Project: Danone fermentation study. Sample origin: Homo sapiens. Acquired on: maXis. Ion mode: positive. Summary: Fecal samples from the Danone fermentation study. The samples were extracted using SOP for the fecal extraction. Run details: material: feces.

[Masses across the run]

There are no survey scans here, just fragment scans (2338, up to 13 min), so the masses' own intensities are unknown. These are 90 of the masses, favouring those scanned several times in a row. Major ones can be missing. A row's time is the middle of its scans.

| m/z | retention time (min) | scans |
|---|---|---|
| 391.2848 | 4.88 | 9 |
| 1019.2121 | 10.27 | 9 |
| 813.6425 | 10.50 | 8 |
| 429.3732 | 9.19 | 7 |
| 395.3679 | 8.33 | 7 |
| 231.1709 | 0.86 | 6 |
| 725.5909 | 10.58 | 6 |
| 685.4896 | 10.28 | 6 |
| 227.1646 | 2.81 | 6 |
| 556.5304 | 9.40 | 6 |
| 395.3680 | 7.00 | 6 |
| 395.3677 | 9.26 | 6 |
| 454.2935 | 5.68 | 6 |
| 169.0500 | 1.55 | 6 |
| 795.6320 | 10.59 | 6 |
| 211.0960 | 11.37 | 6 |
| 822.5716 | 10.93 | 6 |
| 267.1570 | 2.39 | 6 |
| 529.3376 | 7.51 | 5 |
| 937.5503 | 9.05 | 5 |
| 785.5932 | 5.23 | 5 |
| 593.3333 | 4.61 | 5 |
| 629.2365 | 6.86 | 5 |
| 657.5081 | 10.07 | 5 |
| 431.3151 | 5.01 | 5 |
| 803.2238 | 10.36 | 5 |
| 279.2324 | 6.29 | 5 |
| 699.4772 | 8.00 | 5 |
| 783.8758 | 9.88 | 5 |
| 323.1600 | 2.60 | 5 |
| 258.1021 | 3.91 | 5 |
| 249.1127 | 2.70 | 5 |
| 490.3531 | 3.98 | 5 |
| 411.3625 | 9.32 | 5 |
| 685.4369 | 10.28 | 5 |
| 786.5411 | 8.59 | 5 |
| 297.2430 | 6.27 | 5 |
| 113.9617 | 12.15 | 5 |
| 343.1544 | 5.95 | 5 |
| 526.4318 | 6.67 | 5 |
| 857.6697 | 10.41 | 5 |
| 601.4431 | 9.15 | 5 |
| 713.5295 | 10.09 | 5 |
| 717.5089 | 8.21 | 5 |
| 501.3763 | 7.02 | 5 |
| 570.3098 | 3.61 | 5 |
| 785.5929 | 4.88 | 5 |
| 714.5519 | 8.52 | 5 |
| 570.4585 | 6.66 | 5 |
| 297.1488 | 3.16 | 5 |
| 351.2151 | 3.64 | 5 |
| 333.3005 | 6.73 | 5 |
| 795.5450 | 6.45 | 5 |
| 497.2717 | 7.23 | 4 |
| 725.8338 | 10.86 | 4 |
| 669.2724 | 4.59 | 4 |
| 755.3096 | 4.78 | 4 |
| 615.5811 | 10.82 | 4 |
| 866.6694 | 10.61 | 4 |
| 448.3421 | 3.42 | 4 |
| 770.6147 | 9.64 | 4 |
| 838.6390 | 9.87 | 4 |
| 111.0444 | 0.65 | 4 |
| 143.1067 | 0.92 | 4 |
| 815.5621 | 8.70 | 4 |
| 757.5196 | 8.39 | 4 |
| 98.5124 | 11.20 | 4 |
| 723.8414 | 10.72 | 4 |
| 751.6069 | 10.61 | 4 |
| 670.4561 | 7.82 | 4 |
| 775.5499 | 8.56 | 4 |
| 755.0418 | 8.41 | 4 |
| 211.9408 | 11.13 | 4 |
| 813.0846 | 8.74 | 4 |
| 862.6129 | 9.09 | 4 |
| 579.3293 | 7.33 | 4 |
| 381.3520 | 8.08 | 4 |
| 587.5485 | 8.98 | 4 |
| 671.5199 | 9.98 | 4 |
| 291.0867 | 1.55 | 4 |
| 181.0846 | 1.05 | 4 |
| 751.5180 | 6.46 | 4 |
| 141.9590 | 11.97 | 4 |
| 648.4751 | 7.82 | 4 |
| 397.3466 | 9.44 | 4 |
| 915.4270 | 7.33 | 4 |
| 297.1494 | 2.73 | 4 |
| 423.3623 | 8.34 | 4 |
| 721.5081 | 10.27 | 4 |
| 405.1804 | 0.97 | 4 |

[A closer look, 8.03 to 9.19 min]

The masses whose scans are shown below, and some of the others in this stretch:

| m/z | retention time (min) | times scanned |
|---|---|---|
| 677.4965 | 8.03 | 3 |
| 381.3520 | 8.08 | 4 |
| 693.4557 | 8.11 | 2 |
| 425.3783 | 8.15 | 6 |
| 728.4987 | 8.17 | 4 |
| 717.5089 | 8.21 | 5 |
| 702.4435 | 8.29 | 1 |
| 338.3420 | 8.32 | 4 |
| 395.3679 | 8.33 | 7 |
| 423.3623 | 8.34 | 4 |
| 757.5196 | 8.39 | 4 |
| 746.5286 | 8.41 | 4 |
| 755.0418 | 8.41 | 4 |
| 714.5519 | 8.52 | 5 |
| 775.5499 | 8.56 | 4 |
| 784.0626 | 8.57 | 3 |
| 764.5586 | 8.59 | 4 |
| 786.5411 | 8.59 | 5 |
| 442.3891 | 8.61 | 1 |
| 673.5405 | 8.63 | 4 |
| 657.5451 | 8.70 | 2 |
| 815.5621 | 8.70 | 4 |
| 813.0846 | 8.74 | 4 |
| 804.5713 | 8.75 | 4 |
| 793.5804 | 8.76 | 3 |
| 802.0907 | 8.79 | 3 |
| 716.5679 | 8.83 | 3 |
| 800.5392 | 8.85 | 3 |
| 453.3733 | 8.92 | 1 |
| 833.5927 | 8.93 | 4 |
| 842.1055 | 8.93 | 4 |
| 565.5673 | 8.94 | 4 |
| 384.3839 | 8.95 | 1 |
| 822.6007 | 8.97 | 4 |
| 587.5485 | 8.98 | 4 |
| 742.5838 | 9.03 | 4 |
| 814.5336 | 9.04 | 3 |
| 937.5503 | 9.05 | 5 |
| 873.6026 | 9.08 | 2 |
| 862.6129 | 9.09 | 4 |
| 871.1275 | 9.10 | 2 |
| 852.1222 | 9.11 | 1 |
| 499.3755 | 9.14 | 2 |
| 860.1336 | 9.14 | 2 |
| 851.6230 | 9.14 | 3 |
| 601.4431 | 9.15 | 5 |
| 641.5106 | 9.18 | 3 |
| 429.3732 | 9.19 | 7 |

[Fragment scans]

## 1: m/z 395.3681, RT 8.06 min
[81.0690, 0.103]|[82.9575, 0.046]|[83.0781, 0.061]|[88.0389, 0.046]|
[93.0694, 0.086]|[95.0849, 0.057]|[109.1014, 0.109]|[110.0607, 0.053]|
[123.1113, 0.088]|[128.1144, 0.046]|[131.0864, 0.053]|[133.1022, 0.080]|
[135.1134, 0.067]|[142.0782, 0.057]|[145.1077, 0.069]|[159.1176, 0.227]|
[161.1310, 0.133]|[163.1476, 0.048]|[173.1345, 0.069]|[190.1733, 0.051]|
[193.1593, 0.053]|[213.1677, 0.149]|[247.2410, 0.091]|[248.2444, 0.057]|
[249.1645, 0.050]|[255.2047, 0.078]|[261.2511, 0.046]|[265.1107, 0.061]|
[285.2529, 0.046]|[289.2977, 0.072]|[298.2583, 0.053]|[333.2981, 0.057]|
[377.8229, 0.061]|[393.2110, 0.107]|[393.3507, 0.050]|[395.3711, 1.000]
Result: By mass alone: 135.1134 C5H15N2O2+, 109.1014 C8H13+, 88.0389 C3H6NO2+. Formula: undetermined. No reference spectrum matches.

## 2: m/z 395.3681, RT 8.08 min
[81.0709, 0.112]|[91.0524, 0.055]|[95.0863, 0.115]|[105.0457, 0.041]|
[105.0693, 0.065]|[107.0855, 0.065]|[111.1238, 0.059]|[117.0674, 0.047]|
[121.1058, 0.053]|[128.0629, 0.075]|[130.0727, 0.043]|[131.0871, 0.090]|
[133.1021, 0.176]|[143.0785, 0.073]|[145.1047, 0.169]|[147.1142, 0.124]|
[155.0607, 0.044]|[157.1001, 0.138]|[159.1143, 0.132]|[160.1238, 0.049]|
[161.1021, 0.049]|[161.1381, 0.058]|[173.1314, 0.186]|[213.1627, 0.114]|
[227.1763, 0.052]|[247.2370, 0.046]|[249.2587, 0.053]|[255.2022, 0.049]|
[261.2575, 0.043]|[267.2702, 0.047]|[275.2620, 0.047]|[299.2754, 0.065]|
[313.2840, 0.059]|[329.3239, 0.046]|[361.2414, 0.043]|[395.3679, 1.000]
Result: Ion formula probably C29H47+. This scan alone may not settle the call.

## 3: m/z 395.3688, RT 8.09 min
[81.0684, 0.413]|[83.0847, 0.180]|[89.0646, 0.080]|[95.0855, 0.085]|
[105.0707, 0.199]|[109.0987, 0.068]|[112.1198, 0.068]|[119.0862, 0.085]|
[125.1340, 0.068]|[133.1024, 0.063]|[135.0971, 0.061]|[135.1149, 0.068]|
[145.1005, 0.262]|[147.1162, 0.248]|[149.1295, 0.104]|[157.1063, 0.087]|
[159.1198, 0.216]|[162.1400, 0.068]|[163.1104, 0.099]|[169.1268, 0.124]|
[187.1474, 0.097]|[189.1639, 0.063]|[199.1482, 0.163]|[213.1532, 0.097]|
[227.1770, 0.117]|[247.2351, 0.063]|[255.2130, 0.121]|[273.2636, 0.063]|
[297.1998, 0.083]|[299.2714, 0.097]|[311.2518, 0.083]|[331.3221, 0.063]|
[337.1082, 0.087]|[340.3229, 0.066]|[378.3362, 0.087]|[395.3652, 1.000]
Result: Ion formula probably C29H47+. This scan alone may not settle the call.

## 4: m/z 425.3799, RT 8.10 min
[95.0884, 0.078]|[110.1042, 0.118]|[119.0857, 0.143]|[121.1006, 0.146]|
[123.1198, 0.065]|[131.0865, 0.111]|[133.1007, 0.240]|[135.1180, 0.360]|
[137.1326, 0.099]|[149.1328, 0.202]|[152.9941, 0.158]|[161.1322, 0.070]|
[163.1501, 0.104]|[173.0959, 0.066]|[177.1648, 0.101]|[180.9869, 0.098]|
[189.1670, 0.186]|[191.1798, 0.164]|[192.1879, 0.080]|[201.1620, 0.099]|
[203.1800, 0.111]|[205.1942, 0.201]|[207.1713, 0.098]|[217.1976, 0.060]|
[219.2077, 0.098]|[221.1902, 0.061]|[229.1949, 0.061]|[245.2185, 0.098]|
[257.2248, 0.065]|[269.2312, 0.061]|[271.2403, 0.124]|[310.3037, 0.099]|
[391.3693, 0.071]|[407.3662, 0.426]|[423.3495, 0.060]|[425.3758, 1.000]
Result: By mass alone: 161.1322 C12H17+, 149.1328 C11H17+, 137.1326 C10H17+, 119.0857 C9H11+. Formula: undetermined. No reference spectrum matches.

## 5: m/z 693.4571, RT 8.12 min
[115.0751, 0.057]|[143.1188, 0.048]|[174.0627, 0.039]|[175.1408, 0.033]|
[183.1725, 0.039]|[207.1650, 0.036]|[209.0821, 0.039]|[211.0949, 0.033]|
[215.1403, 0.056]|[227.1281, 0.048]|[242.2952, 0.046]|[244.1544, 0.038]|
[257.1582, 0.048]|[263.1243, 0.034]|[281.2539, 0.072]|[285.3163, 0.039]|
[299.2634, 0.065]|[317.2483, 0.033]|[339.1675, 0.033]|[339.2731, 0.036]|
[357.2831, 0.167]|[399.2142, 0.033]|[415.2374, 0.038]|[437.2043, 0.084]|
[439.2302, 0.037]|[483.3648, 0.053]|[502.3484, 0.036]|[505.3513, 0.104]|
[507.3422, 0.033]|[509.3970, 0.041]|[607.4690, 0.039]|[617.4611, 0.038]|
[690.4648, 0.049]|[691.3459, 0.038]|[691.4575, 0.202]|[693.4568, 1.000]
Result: Composition C37H66NaO10+; not identified further. This scan alone may not settle the call.

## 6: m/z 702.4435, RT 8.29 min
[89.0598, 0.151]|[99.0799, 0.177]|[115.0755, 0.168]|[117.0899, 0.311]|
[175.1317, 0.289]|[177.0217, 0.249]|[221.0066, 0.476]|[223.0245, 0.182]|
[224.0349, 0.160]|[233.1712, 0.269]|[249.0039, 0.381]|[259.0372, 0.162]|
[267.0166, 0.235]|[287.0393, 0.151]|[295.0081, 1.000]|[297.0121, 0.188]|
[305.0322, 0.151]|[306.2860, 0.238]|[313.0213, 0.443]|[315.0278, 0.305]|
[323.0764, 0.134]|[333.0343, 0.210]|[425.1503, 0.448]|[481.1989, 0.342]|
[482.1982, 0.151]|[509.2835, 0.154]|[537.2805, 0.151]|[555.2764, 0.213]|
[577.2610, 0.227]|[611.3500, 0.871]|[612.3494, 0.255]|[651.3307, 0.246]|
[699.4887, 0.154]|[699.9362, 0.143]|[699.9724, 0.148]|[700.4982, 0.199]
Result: By mass alone: 115.0755 C6H11O2+, 89.0598 C4H9O2+. Possible markers: 89.0598 (polyethylene glycol unit). Formula: undetermined. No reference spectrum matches.

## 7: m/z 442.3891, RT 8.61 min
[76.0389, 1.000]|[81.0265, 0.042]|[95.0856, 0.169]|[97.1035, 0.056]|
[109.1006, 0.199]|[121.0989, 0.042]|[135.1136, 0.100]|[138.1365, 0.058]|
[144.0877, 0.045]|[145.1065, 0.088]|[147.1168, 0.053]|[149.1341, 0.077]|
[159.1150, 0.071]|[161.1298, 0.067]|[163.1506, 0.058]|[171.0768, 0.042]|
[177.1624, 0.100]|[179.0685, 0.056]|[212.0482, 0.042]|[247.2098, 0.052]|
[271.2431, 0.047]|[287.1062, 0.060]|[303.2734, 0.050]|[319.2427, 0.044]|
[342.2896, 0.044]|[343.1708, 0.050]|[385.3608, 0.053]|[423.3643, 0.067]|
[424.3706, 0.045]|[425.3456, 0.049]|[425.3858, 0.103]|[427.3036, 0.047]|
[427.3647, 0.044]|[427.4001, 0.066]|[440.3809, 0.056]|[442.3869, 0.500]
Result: Composition C26H52NO4+; not identified further. Estimated probability 0.93.
Peaks:
76.0389 C2H6NO2+
95.0856 C7H11+
109.1006 C8H13+
147.1168 C11H15+
442.3869 precursor

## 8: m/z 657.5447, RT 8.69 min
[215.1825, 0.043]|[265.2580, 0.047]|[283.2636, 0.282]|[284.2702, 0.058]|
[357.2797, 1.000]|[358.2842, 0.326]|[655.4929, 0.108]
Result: Likely formula C42H72O5 ([M+H]+, ion C42H73O5+). Estimated probability 0.92. Likely class: Steroids and steroid derivatives.
Peaks:
283.2636 C18H35O2+
357.2797 C24H37O2+

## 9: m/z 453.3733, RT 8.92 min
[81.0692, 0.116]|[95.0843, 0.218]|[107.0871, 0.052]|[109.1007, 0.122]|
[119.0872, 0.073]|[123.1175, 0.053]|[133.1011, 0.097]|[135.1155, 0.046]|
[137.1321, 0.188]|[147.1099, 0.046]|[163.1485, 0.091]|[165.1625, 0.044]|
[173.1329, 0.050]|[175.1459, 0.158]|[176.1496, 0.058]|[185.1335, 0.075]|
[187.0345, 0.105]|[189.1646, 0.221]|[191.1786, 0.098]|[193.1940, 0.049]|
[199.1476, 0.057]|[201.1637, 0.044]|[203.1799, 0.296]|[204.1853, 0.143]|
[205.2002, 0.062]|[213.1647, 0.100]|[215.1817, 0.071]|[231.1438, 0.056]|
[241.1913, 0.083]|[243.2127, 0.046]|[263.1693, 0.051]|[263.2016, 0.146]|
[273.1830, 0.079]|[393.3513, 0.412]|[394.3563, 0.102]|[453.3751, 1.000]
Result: Composition C31H49O2+; not identified further. Estimated probability 0.99. Likely class: Prenol lipids.
Peaks:
81.0692 C6H9+
109.1007 C8H13+
123.1175 C9H15+
133.1011 C10H13+
137.1321 C10H17+
163.1485 C12H19+
173.1329 C13H17+
185.1335 C14H17+
189.1646 C14H21+
191.1786 C14H23+
199.1476 C15H19+
201.1637 C15H21+
203.1799 C15H23+
213.1647 C16H21+
263.2016 C17H27O2+ (loss of C14H22)
393.3513 C29H45+ (loss of C2H4O2)
453.3751 precursor

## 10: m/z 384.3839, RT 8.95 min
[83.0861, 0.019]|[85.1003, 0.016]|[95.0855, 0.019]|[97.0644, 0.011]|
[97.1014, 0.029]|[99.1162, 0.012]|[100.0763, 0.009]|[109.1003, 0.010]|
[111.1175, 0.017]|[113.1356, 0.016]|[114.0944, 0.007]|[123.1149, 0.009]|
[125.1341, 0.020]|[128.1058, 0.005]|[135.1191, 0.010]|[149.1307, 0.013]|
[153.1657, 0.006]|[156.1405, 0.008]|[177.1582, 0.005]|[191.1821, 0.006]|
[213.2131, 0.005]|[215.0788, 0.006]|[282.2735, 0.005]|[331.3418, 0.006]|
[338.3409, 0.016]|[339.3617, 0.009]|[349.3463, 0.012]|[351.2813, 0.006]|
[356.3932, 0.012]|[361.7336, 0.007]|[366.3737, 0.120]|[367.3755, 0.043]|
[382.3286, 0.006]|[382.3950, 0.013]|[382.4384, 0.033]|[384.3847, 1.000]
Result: Composition C24H50NO2+; not identified further. Estimated probability 0.96.
Peaks:
83.0861 C6H11+
85.1003 C6H13+
95.0855 C7H11+
97.0644 C6H9O+
97.1014 C7H13+
99.1162 C7H15+
100.0763 C5H10NO+
109.1003 C8H13+
111.1175 C8H15+
338.3409 C22H44NO+ (loss of C2H6O)
339.3617 C23H47O+ (loss of CH3NO)
349.3463 C24H45O+ (loss of H2O + NH3)
366.3737 C24H48NO+ (loss of H2O)
384.3847 precursor
Chance of each structure for C24H49NO2 [M+H]+:
22% NAE 22:0, CCCCCCCCCCCCCCCCCCCCCC(=O)NCCO
78% something else

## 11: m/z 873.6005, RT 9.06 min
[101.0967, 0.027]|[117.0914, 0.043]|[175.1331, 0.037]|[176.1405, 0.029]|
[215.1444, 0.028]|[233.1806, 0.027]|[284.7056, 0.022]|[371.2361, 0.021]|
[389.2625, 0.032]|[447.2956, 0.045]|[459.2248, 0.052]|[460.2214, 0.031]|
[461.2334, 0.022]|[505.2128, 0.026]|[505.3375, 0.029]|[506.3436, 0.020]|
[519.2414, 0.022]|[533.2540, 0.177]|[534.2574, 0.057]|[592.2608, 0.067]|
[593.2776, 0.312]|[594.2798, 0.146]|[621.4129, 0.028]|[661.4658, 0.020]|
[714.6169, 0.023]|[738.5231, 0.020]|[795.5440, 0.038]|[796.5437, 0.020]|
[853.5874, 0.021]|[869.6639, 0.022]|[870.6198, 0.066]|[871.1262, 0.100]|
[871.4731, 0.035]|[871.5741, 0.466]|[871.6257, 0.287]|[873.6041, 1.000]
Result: By mass alone: 117.0914 C6H13O2+, 101.0967 C6H13O+. Formula: undetermined. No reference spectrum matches.

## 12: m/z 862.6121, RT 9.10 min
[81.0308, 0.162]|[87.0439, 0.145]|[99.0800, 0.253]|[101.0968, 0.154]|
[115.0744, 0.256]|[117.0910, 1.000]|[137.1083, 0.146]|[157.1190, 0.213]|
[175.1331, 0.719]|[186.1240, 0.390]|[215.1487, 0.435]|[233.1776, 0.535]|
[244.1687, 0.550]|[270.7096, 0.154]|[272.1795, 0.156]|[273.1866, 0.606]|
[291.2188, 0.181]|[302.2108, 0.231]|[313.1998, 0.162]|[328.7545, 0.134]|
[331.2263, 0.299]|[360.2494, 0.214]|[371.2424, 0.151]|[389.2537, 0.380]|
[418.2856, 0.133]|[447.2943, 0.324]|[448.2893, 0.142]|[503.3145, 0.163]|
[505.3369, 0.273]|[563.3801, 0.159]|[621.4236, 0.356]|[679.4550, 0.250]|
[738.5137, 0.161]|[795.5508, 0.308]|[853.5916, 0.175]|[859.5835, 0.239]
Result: By mass alone: 117.0910 C6H13O2+, 87.0439 C4H7O2+. Formula: undetermined. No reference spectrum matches.

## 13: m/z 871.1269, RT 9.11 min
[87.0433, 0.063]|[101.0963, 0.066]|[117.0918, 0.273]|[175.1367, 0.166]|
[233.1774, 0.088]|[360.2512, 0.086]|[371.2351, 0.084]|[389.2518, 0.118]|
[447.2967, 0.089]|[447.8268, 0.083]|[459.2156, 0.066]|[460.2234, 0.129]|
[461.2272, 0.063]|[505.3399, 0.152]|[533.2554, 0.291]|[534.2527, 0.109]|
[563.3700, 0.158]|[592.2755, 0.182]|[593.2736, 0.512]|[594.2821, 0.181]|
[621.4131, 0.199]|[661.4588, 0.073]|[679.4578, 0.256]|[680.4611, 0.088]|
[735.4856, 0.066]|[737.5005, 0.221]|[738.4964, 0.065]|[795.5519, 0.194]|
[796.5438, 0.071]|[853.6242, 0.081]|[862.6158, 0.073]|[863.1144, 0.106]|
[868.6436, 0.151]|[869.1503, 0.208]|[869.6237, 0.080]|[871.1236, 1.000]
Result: By mass alone: 101.0963 C6H13O+. Formula: undetermined. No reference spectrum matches.

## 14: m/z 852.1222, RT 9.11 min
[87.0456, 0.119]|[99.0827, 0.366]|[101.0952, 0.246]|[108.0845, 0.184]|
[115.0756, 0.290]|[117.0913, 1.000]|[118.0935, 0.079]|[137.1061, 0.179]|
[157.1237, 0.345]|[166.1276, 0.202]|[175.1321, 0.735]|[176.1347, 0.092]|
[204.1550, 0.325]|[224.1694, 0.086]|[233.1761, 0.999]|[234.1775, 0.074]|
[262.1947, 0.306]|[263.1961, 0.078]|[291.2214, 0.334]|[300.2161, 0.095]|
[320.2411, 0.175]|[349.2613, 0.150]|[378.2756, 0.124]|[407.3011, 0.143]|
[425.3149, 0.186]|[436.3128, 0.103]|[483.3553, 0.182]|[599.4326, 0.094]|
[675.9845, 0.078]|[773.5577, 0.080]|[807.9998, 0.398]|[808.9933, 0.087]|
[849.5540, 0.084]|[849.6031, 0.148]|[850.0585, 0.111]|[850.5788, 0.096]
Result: By mass alone: 117.0913 C6H13O2+, 115.0756 C6H11O2+. Formula: undetermined. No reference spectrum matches.

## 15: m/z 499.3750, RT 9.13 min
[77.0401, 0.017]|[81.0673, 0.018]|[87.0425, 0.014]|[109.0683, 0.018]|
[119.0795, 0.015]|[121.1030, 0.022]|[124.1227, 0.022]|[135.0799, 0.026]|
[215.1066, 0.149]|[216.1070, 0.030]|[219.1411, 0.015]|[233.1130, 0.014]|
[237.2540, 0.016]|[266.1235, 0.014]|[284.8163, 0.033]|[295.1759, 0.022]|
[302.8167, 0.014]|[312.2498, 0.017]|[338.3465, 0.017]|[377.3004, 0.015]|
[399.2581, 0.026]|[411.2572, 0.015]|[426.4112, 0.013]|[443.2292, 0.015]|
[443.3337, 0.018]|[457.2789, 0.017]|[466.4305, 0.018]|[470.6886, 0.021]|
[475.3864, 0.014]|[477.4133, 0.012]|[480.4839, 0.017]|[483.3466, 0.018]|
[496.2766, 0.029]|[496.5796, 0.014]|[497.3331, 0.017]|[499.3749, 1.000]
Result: Ion formula probably C30H52NaO4+. This scan alone may not settle the call.

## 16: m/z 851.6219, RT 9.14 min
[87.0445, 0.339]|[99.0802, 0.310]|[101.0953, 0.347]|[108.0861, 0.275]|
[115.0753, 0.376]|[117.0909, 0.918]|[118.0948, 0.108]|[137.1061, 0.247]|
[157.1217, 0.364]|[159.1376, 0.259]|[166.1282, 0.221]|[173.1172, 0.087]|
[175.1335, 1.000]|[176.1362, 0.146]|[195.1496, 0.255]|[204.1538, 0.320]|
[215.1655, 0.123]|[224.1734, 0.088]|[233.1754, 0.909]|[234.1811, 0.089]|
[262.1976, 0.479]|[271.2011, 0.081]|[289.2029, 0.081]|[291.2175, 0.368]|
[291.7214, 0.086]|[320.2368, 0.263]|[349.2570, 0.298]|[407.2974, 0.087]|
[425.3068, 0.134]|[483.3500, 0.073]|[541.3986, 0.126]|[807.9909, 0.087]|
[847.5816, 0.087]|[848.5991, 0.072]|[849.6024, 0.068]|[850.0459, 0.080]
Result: By mass alone: 173.1172 C9H17O3+, 117.0909 C6H13O2+, 115.0753 C6H11O2+, 99.0802 C6H11O+, 87.0445 C4H7O2+. Formula: undetermined. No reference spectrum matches.

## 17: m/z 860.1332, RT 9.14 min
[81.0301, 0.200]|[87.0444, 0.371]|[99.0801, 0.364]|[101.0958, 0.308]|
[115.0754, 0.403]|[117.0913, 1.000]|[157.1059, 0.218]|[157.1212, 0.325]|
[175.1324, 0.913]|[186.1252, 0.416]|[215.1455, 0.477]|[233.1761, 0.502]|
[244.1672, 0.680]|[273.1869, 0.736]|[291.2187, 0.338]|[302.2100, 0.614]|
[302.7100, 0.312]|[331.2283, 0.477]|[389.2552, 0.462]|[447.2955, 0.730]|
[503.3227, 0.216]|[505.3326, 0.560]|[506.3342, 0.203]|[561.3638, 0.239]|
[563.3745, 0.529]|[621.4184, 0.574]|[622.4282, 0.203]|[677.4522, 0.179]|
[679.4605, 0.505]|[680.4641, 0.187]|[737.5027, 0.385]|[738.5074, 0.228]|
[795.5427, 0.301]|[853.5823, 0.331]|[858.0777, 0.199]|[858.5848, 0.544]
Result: By mass alone: 117.0913 C6H13O2+, 115.0754 C6H11O2+, 101.0958 C6H13O+, 99.0801 C6H11O+, 87.0444 C4H7O2+. Formula: undetermined. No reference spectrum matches.

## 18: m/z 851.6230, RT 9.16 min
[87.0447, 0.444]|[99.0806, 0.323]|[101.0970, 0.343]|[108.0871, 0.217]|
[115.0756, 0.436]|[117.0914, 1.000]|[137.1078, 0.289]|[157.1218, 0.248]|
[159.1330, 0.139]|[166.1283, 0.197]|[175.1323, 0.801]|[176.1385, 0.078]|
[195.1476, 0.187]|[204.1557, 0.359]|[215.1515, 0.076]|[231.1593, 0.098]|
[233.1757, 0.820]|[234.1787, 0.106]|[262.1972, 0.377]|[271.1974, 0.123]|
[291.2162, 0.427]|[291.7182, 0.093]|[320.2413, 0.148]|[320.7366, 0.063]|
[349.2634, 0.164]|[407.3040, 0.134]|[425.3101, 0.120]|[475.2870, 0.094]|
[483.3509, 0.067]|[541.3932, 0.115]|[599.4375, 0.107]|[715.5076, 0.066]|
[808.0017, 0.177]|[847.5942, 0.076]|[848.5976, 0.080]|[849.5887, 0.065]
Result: By mass alone: 137.1078 C8H13N2+, 117.0914 C6H13O2+, 115.0756 C6H11O2+, 99.0806 C6H11O+. Formula: undetermined. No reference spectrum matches.

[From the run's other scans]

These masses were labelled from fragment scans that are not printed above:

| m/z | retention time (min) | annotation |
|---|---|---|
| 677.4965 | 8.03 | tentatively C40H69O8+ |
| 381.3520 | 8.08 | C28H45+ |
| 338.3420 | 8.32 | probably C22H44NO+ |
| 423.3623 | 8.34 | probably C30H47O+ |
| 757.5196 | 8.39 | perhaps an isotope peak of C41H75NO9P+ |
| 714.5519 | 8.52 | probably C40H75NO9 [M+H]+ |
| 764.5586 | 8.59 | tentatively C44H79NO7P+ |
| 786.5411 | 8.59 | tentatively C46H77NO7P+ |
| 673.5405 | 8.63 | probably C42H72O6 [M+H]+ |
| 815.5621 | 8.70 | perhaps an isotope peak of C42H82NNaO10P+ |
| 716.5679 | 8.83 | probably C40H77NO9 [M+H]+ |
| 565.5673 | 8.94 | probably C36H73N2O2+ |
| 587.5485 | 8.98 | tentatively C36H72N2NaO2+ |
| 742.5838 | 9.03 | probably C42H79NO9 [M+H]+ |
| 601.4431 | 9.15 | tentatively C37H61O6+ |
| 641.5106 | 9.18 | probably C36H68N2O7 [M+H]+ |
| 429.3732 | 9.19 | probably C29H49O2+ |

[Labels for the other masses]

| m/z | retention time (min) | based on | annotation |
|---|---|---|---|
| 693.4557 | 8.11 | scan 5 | probably C37H66NaO10+ |
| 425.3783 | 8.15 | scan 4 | unknown |
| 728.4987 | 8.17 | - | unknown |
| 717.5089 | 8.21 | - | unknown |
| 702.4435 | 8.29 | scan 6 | unknown |
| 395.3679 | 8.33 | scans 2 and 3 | tentatively C29H47+ |
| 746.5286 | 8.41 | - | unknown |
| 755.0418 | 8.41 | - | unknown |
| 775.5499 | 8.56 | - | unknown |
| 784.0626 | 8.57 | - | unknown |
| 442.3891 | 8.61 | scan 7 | C26H52NO4+ |
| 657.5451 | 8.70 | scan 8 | probably C42H72O5 [M+H]+ |
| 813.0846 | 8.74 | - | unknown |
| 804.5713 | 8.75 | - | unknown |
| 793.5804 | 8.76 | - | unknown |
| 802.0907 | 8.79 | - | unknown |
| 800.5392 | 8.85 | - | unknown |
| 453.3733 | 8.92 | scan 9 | C31H49O2+ |
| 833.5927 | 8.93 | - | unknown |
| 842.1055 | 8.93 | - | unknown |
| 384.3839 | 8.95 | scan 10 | C24H50NO2+ |
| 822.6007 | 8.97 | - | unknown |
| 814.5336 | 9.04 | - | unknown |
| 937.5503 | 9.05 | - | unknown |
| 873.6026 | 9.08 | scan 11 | unknown |
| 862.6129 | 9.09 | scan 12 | unknown |
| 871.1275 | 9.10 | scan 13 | unknown |
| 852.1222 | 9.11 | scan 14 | unknown |
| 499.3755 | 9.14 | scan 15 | tentatively C30H52NaO4+ |
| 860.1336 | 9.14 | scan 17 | unknown |
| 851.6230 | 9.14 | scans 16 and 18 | unknown |